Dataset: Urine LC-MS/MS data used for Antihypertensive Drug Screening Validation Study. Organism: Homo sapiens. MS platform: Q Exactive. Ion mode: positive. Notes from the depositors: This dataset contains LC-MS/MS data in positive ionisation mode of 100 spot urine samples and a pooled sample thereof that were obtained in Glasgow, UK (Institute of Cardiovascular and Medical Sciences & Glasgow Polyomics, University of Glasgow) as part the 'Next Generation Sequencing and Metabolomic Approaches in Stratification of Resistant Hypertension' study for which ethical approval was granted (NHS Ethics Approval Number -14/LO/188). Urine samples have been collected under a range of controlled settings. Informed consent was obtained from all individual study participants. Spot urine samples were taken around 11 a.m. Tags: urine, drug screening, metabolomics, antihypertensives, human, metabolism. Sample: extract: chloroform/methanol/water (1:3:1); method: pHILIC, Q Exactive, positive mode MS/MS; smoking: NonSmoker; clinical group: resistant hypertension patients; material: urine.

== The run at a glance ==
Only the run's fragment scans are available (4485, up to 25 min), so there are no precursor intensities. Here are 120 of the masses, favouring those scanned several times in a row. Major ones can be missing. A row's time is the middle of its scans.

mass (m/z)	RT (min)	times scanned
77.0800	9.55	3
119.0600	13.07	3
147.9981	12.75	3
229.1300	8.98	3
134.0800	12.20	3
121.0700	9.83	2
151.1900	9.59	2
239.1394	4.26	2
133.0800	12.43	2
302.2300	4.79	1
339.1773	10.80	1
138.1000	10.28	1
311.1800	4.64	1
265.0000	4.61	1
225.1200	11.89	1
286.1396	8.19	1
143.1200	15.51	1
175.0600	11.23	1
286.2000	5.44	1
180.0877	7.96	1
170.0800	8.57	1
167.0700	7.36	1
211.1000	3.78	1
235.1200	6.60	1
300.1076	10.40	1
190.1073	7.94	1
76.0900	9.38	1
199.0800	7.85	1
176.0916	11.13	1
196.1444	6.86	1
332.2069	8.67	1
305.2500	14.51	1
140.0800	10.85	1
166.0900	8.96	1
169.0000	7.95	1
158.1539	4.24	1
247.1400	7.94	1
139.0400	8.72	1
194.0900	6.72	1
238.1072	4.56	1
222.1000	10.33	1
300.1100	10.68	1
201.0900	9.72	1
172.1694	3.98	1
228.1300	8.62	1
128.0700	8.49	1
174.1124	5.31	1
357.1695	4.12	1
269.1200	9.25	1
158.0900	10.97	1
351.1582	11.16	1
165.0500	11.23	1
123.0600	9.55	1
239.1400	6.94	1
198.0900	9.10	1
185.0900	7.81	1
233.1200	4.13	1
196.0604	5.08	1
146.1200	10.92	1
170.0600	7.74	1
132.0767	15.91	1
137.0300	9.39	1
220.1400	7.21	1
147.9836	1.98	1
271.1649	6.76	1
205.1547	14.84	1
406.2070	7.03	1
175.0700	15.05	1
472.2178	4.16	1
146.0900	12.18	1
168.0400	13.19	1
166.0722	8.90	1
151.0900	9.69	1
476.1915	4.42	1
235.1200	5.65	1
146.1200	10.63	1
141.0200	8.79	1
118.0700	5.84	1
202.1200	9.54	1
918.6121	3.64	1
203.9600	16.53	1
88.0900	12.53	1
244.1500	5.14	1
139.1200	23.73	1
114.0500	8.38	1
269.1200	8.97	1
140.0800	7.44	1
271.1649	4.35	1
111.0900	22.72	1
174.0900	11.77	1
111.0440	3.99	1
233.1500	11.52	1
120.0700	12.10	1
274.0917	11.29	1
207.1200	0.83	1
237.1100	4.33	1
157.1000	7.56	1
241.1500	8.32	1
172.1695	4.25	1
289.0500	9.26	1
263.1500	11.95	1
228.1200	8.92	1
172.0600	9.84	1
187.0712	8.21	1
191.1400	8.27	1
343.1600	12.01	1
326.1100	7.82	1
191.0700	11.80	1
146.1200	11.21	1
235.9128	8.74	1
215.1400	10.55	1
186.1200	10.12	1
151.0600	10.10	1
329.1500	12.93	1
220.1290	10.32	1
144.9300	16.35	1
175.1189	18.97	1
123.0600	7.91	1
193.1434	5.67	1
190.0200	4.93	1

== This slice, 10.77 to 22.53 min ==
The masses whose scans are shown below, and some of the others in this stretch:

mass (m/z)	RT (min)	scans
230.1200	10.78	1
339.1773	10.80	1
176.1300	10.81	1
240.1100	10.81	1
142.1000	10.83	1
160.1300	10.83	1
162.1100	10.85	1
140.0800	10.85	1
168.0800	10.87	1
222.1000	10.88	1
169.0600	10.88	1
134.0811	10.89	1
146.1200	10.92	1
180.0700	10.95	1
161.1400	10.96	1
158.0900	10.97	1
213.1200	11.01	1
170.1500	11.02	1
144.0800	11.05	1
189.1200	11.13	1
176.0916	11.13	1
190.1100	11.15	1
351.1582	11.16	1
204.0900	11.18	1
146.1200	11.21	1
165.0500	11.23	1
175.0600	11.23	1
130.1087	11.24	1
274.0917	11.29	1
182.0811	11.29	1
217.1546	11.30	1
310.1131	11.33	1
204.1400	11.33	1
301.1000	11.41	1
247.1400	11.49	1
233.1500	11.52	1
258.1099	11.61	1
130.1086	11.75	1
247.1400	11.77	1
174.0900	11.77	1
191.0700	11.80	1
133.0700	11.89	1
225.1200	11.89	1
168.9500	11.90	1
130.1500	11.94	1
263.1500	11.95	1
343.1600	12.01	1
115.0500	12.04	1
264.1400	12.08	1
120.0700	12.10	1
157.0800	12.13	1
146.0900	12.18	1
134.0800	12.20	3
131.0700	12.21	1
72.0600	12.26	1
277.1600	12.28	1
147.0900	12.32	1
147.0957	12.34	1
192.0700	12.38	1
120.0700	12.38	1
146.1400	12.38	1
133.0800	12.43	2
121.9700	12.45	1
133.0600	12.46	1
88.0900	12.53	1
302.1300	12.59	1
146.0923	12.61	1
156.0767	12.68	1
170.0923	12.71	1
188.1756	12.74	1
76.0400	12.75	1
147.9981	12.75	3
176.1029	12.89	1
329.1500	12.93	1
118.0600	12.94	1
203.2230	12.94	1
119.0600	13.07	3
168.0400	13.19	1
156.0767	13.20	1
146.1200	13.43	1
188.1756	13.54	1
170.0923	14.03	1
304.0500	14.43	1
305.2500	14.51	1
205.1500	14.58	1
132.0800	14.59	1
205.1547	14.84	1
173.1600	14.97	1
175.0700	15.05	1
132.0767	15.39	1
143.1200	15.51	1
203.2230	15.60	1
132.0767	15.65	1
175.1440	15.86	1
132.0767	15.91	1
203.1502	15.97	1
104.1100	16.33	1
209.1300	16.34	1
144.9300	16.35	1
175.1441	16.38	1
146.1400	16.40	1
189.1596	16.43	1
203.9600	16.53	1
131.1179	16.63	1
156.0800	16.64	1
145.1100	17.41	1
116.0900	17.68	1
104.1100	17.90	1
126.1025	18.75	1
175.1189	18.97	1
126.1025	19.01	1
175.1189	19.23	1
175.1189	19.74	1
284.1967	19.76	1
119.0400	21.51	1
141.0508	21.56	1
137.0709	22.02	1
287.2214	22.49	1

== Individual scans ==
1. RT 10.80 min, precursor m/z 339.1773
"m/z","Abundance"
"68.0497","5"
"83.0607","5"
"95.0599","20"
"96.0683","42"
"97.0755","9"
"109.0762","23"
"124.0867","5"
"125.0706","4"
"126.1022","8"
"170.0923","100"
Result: Possibly a dimer of the ion at 170.0923. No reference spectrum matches. No formula scored well. By mass alone: 170.0923 C7H12N3O2+, 126.1022 C6H12N3+, 109.0762 C6H9N2+, 95.0599 C5H7N2+.

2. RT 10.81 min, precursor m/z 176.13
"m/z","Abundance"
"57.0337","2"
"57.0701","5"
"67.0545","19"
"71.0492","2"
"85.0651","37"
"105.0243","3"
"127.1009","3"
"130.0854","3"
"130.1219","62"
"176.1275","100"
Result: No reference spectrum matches. No formula scored well. By mass alone: 85.0651 C5H9O+, 57.0701 C4H9+.

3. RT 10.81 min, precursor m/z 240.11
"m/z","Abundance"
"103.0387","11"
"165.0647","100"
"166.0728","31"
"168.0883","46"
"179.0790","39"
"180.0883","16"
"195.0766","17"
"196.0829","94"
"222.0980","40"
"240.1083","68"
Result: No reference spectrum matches. No formula scored well. By mass alone: 168.0883 C6H10N5O+, 166.0728 C6H8N5O+, 103.0387 C4H7O3+.

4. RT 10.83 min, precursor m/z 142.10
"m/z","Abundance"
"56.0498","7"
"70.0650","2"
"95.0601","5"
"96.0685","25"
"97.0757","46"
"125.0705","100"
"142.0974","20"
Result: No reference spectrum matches. No formula scored well.

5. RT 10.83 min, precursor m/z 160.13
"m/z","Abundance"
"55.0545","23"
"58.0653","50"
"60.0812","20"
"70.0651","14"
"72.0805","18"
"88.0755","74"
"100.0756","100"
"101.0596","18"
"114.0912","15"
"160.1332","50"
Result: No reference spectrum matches. No formula scored well. By mass alone: 114.0912 C6H12NO+, 100.0756 C5H10NO+, 88.0755 C4H10NO+.

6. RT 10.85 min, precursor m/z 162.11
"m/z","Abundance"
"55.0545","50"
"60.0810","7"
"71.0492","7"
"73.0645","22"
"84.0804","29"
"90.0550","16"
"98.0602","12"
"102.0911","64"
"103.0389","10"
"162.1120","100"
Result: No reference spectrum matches. No formula scored well. By mass alone: 90.0550 C3H8NO2+.

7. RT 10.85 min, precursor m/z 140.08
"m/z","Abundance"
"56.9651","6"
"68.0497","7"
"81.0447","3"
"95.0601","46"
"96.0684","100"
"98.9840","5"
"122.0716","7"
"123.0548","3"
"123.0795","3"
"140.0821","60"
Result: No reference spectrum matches. No formula scored well. By mass alone: 95.0601 C5H7N2+.

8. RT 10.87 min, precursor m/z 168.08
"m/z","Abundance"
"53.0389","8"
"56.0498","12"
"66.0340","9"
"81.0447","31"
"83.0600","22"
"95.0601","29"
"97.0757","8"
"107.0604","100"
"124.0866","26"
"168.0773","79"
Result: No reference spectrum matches. No formula scored well. By mass alone: 66.0340 C4H4N+, 53.0389 C4H5+.

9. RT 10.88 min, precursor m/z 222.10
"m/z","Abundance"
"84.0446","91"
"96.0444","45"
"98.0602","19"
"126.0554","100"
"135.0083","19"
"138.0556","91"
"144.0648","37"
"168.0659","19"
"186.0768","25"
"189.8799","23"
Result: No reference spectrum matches. No formula scored well. By mass alone: 168.0659 C8H10NO3+, 98.0602 C5H8NO+, 84.0446 C4H6NO+. Possible markers: 84.0446 (glutamate or glutamine fragment).

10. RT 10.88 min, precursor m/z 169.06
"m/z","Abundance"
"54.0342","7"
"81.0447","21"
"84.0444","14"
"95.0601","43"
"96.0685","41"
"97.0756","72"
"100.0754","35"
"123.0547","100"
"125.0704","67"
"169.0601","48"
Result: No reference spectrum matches. No formula scored well. By mass alone: 125.0704 C6H9N2O+, 100.0754 C5H10NO+, 97.0756 C5H9N2+, 95.0601 C5H7N2+, 84.0444 C4H6NO+, 81.0447 C4H5N2+, 54.0342 C3H4N+.

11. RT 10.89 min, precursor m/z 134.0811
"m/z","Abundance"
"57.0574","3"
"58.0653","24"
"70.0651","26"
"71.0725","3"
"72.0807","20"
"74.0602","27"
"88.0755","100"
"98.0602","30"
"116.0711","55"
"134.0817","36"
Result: [M+H]+ of C5H11NO3. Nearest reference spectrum N-Methylthreonine, CNC(C(=O)O)C(C)O; the fit is partial, so an isomer is as likely. The isomer CCNC(CO)C(=O)O fits about as well. Belongs to Carboxylic acids and derivatives.
Annotated peaks:
  m/z 134.0817 precursor
  m/z 116.0711 C5H10NO2+ (loss of H2O)
  m/z 98.0602 C5H8NO+ (loss of 2 H2O)
  m/z 88.0755 C4H10NO+ (loss of CH2O2)
  m/z 70.0651 C4H8N+ (loss of CH2O2 + H2O)

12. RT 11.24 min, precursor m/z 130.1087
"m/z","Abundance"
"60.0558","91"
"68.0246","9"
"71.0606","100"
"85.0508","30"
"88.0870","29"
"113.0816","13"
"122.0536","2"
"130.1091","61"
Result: Best formula C4H11N5 as [M+H]+; not identified further.
Annotated peaks:
  m/z 130.1091 precursor
  m/z 113.0816 C4H9N4+ (loss of NH3)
  m/z 88.0870 C3H10N3+ (loss of CH2N2)
  m/z 71.0606 C3H7N2+ (loss of CH5N3)

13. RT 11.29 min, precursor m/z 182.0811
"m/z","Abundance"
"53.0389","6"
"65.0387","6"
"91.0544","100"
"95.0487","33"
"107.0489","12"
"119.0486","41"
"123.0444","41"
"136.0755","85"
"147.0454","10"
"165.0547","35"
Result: Putatively Tyrosine (C9H11NO3, [M+H]+): c1cc(O)ccc1CC(N)C(=O)O. Compound class: Organic acids and derivatives > Carboxylic acids and derivatives.
Annotated peaks:
  m/z 165.0547 C9H9O3+ (loss of NH3)
  m/z 136.0755 C8H10NO+ tyrosine immonium
  m/z 123.0444 C7H7O2+ (loss of C2H5NO)
  m/z 119.0486 C8H7O+ (loss of CH5NO2)
  m/z 107.0489 C7H7O+ hydroxybenzyl
  m/z 95.0487 C6H7O+ (loss of C3H5NO2)
  m/z 91.0544 C7H7+ benzyl/tropylium
  m/z 65.0387 C5H5+

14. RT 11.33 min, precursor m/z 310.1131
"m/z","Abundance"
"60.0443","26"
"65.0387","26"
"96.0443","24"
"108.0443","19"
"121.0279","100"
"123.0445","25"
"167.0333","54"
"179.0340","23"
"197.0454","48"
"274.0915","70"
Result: [M+H]+ of N-acetylneuraminate (C11H19NO9); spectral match. CC(=O)NC1C(O)CC(O)(C(=O)O)OC1C(O)C(O)CO The spectrum does not separate it from Aceneuramic acid (CC(=O)NC(C(O)CC(=O)C(=O)O)C(O)C(O)C(O)CO). Belongs to Organic oxygen compounds > Organooxygen compounds.
Annotated peaks:
  m/z 274.0915 C11H16NO7+ (loss of 2 H2O)
  m/z 179.0340 C9H7O4+
  m/z 167.0333 C8H7O4+
  m/z 123.0445 C7H7O2+
  m/z 121.0279 C7H5O2+
  m/z 108.0443 C6H6NO+
  m/z 96.0443 C5H6NO+
  m/z 65.0387 C5H5+
  m/z 60.0443 C2H6NO+

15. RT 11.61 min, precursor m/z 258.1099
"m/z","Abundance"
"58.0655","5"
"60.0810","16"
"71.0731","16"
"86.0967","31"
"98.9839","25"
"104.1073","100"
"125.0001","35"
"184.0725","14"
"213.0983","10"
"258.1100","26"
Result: C8H20NO6P, seen as [M+H]+. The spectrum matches Glycero-3-phosphocholine, C(O)(CO)COP(=O)([O-])OCC[N+](C)(C)C (MSI level 2). Compound class: Lipids and lipid-like molecules > Glycerophospholipids.
Annotated peaks:
  m/z 258.1100 precursor
  m/z 184.0725 C5H15NO4P+ (loss of C3H6O2)
  m/z 125.0001 C2H6O4P+
  m/z 104.1073 C5H14NO+
  m/z 98.9839 H4O4P+
  m/z 86.0967 C5H12N+
  m/z 60.0810 C3H10N+
  m/z 58.0655 C3H8N+

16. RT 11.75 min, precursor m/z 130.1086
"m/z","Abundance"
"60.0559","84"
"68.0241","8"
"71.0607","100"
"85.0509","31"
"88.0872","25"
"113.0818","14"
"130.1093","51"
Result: Formula only (level 4): C4H11N5, [M+H]+.
Annotated peaks:
  m/z 130.1093 precursor
  m/z 113.0818 C4H9N4+ (loss of NH3)
  m/z 88.0872 C3H10N3+ (loss of CH2N2)
  m/z 71.0607 C3H7N2+ (loss of CH5N3)

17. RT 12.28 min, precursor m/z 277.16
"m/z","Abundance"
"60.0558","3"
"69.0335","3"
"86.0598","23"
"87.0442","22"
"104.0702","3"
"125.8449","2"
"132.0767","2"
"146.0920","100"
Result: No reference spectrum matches. No formula scored well. By mass alone: 146.0920 C5H12N3O2+, 87.0442 C4H7O2+.

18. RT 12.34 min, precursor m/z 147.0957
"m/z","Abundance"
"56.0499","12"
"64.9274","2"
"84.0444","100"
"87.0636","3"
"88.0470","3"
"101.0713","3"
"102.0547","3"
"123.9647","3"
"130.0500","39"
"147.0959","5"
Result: Tentatively 4-guanidinobutanoic acid, NC(N)=NCCCC(=O)O (C5H11N3O2, [M+H]+). Class: Carboxylic acids and derivatives. What was isolated is the M+1 isotope of that ion.

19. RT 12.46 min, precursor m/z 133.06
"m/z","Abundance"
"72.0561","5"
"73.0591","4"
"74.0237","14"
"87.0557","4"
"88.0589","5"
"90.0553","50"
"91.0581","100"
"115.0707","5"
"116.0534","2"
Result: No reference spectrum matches. No formula scored well. By mass alone: 90.0553 C3H8NO2+, 74.0237 C2H4NO2+.

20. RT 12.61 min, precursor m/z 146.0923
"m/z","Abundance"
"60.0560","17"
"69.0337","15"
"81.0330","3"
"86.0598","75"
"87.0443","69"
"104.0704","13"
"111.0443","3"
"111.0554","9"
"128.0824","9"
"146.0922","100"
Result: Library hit: 4-guanidinobutanoic acid; C5H11N3O2; [M+H]+; O=C(O)CCCNC(=N)N. Class: Carboxylic acids and derivatives.
Annotated peaks:
  m/z 146.0922 precursor
  m/z 128.0824 C5H10N3O+ (loss of H2O)
  m/z 111.0554 C5H7N2O+ (loss of H2O + NH3)
  m/z 104.0704 C4H10NO2+ (loss of CH2N2)
  m/z 87.0443 C4H7O2+ (loss of CH5N3)
  m/z 86.0598 C4H8NO+ (loss of CH4N2O)
  m/z 69.0337 C4H5O+ (loss of CH7N3O)

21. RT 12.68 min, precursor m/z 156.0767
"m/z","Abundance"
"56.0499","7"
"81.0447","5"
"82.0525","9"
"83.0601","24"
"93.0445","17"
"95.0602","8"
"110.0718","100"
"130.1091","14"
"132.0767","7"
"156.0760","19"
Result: Neutral formula C6H9N3O2 ([M+H]+); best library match histidine, SMILES NC(Cc1c[nH]cn1)C(=O)O. (Organic acids and derivatives / Carboxylic acids and derivatives).
Annotated peaks:
  m/z 156.0760 precursor
  m/z 110.0718 C5H8N3+ histidine immonium
  m/z 95.0602 C5H7N2+ (loss of CH3NO2)
  m/z 93.0445 C5H5N2+ (loss of CH5NO2)
  m/z 83.0601 C4H7N2+ (loss of C2H3NO2)
  m/z 81.0447 C4H5N2+ (loss of C2H5NO2)
  m/z 56.0499 C3H6N+

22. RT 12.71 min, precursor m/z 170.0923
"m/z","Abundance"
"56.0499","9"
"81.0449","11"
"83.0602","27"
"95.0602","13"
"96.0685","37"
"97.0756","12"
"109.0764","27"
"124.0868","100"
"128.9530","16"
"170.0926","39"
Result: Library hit: 3-methylhistidine; C7H11N3O2; [M+H]+; Cn1cncc1CC(N)C(=O)O. Alternative with the same formula: alpha-Methylhistidine (CC(N)(Cc1c[nH]cn1)C(=O)O). Class: Organic acids and derivatives / Carboxylic acids and derivatives.
Annotated peaks:
  m/z 170.0926 precursor
  m/z 124.0868 C6H10N3+ (loss of CH2O2)
  m/z 109.0764 C6H9N2+ (loss of CH3NO2)
  m/z 97.0756 C5H9N2+ (loss of C2H3NO2)
  m/z 95.0602 C5H7N2+ (loss of C2H5NO2)
  m/z 83.0602 C4H7N2+ (loss of C3H5NO2)
  m/z 81.0449 C4H5N2+ (loss of C3H7NO2)
  m/z 56.0499 C3H6N+

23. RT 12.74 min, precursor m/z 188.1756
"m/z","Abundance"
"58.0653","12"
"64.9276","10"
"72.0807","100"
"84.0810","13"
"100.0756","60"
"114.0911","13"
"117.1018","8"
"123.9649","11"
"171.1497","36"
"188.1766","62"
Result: [M+H]+ of N1-Acetylspermidine (C9H21N3O); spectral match. C(CCNC(C)=O)NCCCCN. Belongs to Organic acids and derivatives > Carboximidic acids and derivatives.
Annotated peaks:
  m/z 188.1766 precursor
  m/z 171.1497 C9H19N2O+ (loss of NH3)
  m/z 117.1018 C5H13N2O+ (loss of C4H9N)
  m/z 114.0911 C6H12NO+ (loss of C3H10N2)
  m/z 100.0756 C5H10NO+ (loss of C4H12N2)
  m/z 84.0810 C5H10N+
  m/z 72.0807 C4H10N+
  m/z 58.0653 C3H8N+

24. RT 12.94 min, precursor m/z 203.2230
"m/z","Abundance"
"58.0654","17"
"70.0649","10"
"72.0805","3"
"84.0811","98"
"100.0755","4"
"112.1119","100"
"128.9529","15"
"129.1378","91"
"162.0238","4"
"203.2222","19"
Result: [M+H]+, C10H26N4, NCCCNCCCCNCCCN, Spermine [level 2] No standard was run, so an isomer is possible. (Organic nitrogen compounds > Organonitrogen compounds).
Annotated peaks:
  m/z 203.2222 precursor
  m/z 129.1378 C7H17N2+ (loss of C3H10N2)
  m/z 84.0811 C5H10N+
  m/z 72.0805 C4H10N+
  m/z 70.0649 C4H8N+
  m/z 58.0654 C3H8N+

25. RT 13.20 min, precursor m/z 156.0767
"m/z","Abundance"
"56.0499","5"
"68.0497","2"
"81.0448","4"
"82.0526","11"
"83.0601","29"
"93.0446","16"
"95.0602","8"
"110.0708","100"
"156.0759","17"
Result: [M+H]+ of histidine (C6H9N3O2); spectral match. NC(Cc1c[nH]cn1)C(=O)O. Belongs to Organic acids and derivatives > Carboxylic acids and derivatives.
Annotated peaks:
  m/z 156.0759 precursor
  m/z 110.0708 C5H8N3+ histidine immonium
  m/z 95.0602 C5H7N2+ (loss of CH3NO2)
  m/z 93.0446 C5H5N2+ (loss of CH5NO2)
  m/z 83.0601 C4H7N2+ (loss of C2H3NO2)
  m/z 81.0448 C4H5N2+ (loss of C2H5NO2)
  m/z 68.0497 C4H6N+ (loss of C2H4N2O2)
  m/z 56.0499 C3H6N+

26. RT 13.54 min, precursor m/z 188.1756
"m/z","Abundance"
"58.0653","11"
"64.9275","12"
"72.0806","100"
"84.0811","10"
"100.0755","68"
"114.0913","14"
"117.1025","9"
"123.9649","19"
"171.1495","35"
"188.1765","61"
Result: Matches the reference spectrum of N1-Acetylspermidine. Formula C9H21N3O, ion [M+H]+, structure CC(=O)NCCCNCCCCN. Class: Organic acids and derivatives / Carboximidic acids and derivatives.
Annotated peaks:
  m/z 188.1765 precursor
  m/z 171.1495 C9H19N2O+ (loss of NH3)
  m/z 117.1025 C5H13N2O+ (loss of C4H9N)
  m/z 114.0913 C6H12NO+ (loss of C3H10N2)
  m/z 100.0755 C5H10NO+ (loss of C4H12N2)
  m/z 84.0811 C5H10N+
  m/z 72.0806 C4H10N+
  m/z 58.0653 C3H8N+

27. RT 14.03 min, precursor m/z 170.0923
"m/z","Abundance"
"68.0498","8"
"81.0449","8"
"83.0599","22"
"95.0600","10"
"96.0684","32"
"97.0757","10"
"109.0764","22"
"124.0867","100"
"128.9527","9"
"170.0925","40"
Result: [M+H]+ of 3-methylhistidine (C7H11N3O2); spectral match. Cn1cncc1CC(N)C(=O)O The spectrum does not separate it from alpha-Methylhistidine (CC(N)(Cc1c[nH]cn1)C(=O)O). Belongs to Carboxylic acids and derivatives.
Annotated peaks:
  m/z 170.0925 precursor
  m/z 124.0867 C6H10N3+ (loss of CH2O2)
  m/z 109.0764 C6H9N2+ (loss of CH3NO2)
  m/z 97.0757 C5H9N2+ (loss of C2H3NO2)
  m/z 95.0600 C5H7N2+ (loss of C2H5NO2)
  m/z 83.0599 C4H7N2+ (loss of C3H5NO2)
  m/z 81.0449 C4H5N2+ (loss of C3H7NO2)
  m/z 68.0498 C4H6N+

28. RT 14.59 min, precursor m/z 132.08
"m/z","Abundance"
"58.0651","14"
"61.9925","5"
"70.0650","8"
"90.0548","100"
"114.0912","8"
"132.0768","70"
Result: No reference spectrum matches. No formula scored well. By mass alone: 70.0650 C4H8N+, 58.0651 C3H8N+.

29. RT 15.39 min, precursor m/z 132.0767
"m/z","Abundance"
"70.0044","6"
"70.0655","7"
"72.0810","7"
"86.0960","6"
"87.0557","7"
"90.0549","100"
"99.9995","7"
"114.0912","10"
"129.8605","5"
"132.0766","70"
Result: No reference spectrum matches. No formula scored well. By mass alone: 90.0549 C3H8NO2+, 87.0557 C3H7N2O+.

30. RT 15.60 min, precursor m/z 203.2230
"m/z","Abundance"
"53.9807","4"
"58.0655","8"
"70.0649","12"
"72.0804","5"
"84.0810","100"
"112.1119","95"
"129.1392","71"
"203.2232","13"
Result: Putatively Spermine (C10H26N4, [M+H]+): NCCCNCCCCNCCCN. Class: Organic nitrogen compounds > Organonitrogen compounds.
Annotated peaks:
  m/z 203.2232 precursor
  m/z 129.1392 C7H17N2+ (loss of C3H10N2)
  m/z 84.0810 C5H10N+
  m/z 72.0804 C4H10N+
  m/z 70.0649 C4H8N+
  m/z 58.0655 C3H8N+

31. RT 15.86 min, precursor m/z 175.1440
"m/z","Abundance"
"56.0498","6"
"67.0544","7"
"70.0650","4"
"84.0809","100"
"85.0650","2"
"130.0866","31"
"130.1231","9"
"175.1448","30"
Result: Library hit: N6,N6-Dimethyllysine; C8H18N2O2; [M+H]+; CN(C)CCCCC(N)C(=O)O. Compound class: Organic acids and derivatives / Carboxylic acids and derivatives.
Annotated peaks:
  m/z 175.1448 precursor
  m/z 130.1231 C7H16NO+ (loss of CH3NO)
  m/z 130.0866 C6H12NO2+ (loss of C2H7N)
  m/z 85.0650 C5H9O+ (loss of C3H10N2O)
  m/z 84.0809 C5H10N+ (loss of C3H9NO2)
  m/z 67.0544 C5H7+
  m/z 56.0498 C3H6N+

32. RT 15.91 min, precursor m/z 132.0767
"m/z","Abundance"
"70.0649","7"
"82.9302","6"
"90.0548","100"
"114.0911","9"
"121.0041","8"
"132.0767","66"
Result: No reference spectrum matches. No formula scored well. By mass alone: 90.0548 C3H8NO2+, 70.0649 C4H8N+.

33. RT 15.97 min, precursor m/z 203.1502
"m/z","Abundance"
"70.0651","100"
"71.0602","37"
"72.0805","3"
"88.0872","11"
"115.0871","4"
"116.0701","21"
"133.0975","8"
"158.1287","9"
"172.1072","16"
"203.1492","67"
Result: Symmetric dimethylarginine, C8H18N4O2, [M+H]+, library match (level 2). SMILES CN=C(NC)NCCCC(N)C(=O)O. Belongs to Organic acids and derivatives > Carboxylic acids and derivatives.
Annotated peaks:
  m/z 203.1492 precursor
  m/z 172.1072 C7H14N3O2+ (loss of CH5N)
  m/z 158.1287 C7H16N3O+ (loss of CH3NO)
  m/z 133.0975 C5H13N2O2+ (loss of C3H6N2)
  m/z 116.0701 C5H10NO2+ (loss of C3H9N3)
  m/z 115.0871 C5H11N2O+ (loss of C3H8N2O)
  m/z 88.0872 C3H10N3+
  m/z 72.0805 C4H10N+
  m/z 71.0602 C3H7N2+
  m/z 70.0651 C4H8N+

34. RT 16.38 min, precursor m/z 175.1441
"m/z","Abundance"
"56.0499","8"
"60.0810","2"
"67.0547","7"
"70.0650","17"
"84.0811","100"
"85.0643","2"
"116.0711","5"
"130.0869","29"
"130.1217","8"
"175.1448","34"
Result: Level 2: N6,N6-Dimethyllysine | C8H18N2O2 | [M+H]+ | CN(C)CCCCC(N)C(=O)O. (Organic acids and derivatives > Carboxylic acids and derivatives).
Annotated peaks:
  m/z 175.1448 precursor
  m/z 130.1217 C7H16NO+ (loss of CH3NO)
  m/z 130.0869 C6H12NO2+ (loss of C2H7N)
  m/z 85.0643 C5H9O+ (loss of C3H10N2O)
  m/z 84.0811 C5H10N+ (loss of C3H9NO2)
  m/z 67.0547 C5H7+
  m/z 56.0499 C3H6N+

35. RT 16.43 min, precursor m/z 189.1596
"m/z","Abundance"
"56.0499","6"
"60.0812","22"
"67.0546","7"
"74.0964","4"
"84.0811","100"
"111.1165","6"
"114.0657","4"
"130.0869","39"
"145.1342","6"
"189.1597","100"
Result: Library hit: Nepsilon,nepsilon,nepsilon-trimethyllysine; C9H20N2O2; [M+H]+; C[N+](C)(C)CCCCC(N)C(=O)[O-]. Belongs to Organic acids and derivatives / Carboxylic acids and derivatives.
Annotated peaks:
  m/z 189.1597 precursor
  m/z 130.0869 C6H12NO2+ (loss of C3H9N)
  m/z 84.0811 C5H10N+
  m/z 67.0546 C5H7+
  m/z 60.0812 C3H10N+ protonated trimethylamine
  m/z 56.0499 C3H6N+

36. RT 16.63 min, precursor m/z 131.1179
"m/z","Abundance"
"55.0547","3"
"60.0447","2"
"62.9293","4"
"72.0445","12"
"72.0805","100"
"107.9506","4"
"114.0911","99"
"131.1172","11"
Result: Neutral formula C6H14N2O ([M+H]+); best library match N-acetylputrescine, SMILES CC(=O)NCCCCN. (Organic acids and derivatives / Carboximidic acids and derivatives).
Annotated peaks:
  m/z 131.1172 precursor
  m/z 114.0911 C6H12NO+ (loss of NH3)
  m/z 72.0805 C4H10N+ (loss of C2H5NO)
  m/z 72.0445 C3H6NO+ (loss of C3H9N)
  m/z 60.0447 C2H6NO+ (loss of C4H9N)
  m/z 55.0547 C4H7+ (loss of C2H8N2O)

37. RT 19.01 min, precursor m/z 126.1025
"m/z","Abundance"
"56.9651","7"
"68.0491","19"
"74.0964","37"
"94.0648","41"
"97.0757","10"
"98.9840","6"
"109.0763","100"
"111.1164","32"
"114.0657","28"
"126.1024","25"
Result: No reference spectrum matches. No formula scored well. By mass alone: 109.0763 C6H9N2+, 97.0757 C5H9N2+, 94.0648 C6H8N+, 68.0491 C4H6N+.

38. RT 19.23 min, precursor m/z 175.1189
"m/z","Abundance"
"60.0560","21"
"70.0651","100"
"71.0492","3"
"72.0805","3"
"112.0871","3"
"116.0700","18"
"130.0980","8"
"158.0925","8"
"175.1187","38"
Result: Neutral formula C6H14N4O2 ([M+H]+); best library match Arginine, SMILES C(CCC(N)C(=O)O)NC(=N)N. Compound class: Carboxylic acids and derivatives.
Annotated peaks:
  m/z 175.1187 precursor
  m/z 158.0925 C6H12N3O2+ (loss of NH3)
  m/z 130.0980 C5H12N3O+ (loss of CH3NO)
  m/z 116.0700 C5H10NO2+ (loss of CH5N3)
  m/z 112.0871 C5H10N3+ (loss of CH5NO2)
  m/z 72.0805 C4H10N+
  m/z 71.0492 C4H7O+
  m/z 70.0651 C4H8N+

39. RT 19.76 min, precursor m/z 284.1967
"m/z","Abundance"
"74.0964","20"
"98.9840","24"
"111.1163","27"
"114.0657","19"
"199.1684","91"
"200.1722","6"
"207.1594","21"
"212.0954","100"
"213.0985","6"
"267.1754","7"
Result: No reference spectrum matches. No formula scored well. By mass alone: 114.0657 C4H8N3O+, 111.1163 C8H15+, 74.0964 C4H12N+.

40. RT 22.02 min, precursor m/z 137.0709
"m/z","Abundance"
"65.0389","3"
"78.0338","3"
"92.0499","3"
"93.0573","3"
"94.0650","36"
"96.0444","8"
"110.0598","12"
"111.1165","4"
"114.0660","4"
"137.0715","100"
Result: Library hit: 1-Methylnicotinamide; C7H9N2O; [M]+; C[n+]1cccc(C(N)=O)c1. Belongs to Organoheterocyclic compounds > Pyridines and derivatives.
Annotated peaks:
  m/z 137.0715 precursor
  m/z 110.0598 C6H8NO+ (loss of HCN)
  m/z 96.0444 C5H6NO+ (loss of C2H3N)
  m/z 94.0650 C6H8N+ (loss of HNCO)
  m/z 92.0499 C6H6N+ (loss of CH3NO)
  m/z 78.0338 C5H4N+ (loss of C2H5NO)
  m/z 65.0389 C5H5+ (loss of C2H4N2O)

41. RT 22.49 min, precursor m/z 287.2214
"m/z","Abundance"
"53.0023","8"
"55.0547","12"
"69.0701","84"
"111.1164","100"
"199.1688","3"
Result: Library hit: 2,2,4-Trimethyl-1,3-pentadienol diisobutyrate; C16H30O4; [M+H]+; CC(C)C(=O)OCC(C)(C)C(OC(=O)C(C)C)C(C)C. Belongs to Organic acids and derivatives > Carboxylic acids and derivatives.
Annotated peaks:
  m/z 111.1164 C8H15+
  m/z 69.0701 C5H9+
  m/z 55.0547 C4H7+

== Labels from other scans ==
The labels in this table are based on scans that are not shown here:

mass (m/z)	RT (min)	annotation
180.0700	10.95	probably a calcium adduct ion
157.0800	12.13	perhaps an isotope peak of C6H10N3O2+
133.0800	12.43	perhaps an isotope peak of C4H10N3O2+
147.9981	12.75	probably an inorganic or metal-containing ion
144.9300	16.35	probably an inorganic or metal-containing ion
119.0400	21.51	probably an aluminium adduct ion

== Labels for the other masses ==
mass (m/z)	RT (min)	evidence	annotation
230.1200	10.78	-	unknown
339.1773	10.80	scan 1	unknown
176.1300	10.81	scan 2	unknown
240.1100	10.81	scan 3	unknown
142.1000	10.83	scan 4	unknown
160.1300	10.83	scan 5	unknown
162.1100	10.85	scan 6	unknown
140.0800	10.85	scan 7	unknown
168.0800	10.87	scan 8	unknown
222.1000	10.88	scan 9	unknown
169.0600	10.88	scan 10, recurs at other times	unknown (perhaps background, or a peak's tail)
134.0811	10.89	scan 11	tentatively N-Methylthreonine or an isomer, C5H11NO3 [M+H]+
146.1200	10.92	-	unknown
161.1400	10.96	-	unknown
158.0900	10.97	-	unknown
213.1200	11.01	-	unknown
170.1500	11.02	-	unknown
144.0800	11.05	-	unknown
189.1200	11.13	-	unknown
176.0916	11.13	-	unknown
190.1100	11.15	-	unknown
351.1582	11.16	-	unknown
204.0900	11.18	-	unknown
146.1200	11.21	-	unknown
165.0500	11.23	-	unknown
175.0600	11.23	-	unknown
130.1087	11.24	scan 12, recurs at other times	probably C4H11N5 [M+H]+ (perhaps background, or a peak's tail)
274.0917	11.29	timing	probably [M+H-2H2O]+ of the molecule that gives 310.1131 (putatively N-acetylneuraminate or an isomer)
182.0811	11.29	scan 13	putatively Tyrosine, C9H11NO3 [M+H]+
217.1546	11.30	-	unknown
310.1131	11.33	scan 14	putatively N-acetylneuraminate or an isomer, C11H19NO9 [M+H]+
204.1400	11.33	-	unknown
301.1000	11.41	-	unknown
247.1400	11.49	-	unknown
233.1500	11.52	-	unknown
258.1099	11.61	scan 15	putatively Glycero-3-phosphocholine, C8H20NO6P [M+H]+
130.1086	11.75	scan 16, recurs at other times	probably C4H11N5 [M+H]+ (perhaps background, or a peak's tail)
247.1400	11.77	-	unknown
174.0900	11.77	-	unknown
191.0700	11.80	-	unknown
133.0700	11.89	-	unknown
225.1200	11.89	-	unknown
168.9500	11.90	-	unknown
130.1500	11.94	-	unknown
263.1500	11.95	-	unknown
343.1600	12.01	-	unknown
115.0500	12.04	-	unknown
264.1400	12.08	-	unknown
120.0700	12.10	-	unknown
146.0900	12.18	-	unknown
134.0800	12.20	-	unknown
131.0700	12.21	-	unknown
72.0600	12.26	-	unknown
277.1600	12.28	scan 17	unknown
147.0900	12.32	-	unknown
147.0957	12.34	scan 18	perhaps an isotope peak of C5H12N3O2+
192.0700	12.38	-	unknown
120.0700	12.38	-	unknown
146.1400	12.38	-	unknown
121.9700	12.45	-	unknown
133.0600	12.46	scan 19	unknown
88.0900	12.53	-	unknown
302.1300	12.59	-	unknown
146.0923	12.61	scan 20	putatively 4-guanidinobutanoic acid, C5H11N3O2 [M+H]+
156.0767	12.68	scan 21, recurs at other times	putatively histidine, C6H9N3O2 [M+H]+ (perhaps background, or a peak's tail)
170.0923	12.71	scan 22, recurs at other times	putatively 3-methylhistidine or an isomer, C7H11N3O2 [M+H]+ (perhaps background, or a peak's tail)
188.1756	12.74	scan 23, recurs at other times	putatively N1-Acetylspermidine, C9H21N3O [M+H]+ (perhaps background, or a peak's tail)
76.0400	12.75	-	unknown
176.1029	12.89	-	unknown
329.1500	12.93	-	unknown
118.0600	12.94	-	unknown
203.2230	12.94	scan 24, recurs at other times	putatively Spermine, C10H26N4 [M+H]+ (perhaps background, or a peak's tail)
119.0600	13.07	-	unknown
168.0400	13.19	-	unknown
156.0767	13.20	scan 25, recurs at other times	putatively histidine, C6H9N3O2 [M+H]+ (perhaps background, or a peak's tail)
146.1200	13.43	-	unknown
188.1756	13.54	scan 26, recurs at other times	putatively N1-Acetylspermidine, C9H21N3O [M+H]+ (perhaps background, or a peak's tail)
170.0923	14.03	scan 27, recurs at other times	putatively 3-methylhistidine or an isomer, C7H11N3O2 [M+H]+ (perhaps background, or a peak's tail)
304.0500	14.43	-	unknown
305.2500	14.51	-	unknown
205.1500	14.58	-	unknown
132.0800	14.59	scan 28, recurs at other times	unknown (perhaps background, or a peak's tail)
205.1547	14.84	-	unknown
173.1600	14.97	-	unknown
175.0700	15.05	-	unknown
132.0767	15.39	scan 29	unknown
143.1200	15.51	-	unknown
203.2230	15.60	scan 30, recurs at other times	putatively Spermine, C10H26N4 [M+H]+ (perhaps background, or a peak's tail)
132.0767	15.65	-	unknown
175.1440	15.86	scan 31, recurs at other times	putatively N6,N6-Dimethyllysine, C8H18N2O2 [M+H]+ (perhaps background, or a peak's tail)
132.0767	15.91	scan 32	unknown
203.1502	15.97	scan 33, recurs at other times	putatively Symmetric dimethylarginine, C8H18N4O2 [M+H]+ (perhaps background, or a peak's tail)
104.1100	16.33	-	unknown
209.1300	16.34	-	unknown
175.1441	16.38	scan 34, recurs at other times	putatively N6,N6-Dimethyllysine, C8H18N2O2 [M+H]+ (perhaps background, or a peak's tail)
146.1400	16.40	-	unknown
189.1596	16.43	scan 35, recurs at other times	putatively Nepsilon,nepsilon,nepsilon-trimethyllysine, C9H20N2O2 [M+H]+ (perhaps background, or a peak's tail)
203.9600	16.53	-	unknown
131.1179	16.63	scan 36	putatively N-acetylputrescine, C6H14N2O [M+H]+
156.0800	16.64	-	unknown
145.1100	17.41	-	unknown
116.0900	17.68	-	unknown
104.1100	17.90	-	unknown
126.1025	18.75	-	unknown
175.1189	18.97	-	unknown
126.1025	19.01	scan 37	unknown
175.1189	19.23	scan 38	putatively Arginine, C6H14N4O2 [M+H]+
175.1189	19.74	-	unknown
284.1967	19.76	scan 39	unknown
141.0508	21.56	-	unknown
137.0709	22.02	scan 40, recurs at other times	putatively 1-Methylnicotinamide, C7H9N2O [M]+ (perhaps background, or a peak's tail)
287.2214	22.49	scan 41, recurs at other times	putatively 2,2,4-Trimethyl-1,3-pentadienol diisobutyrate, C16H30O4 [M+H]+, usually a lab contaminant (perhaps background, or a peak's tail)

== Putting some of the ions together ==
- At 11.33 min, 2 masses probably come from one molecule, putatively N-acetylneuraminate or an isomer (C11H19NO9): 310.1131 [M+H]+ and 274.0917 [M+H-2H2O]+.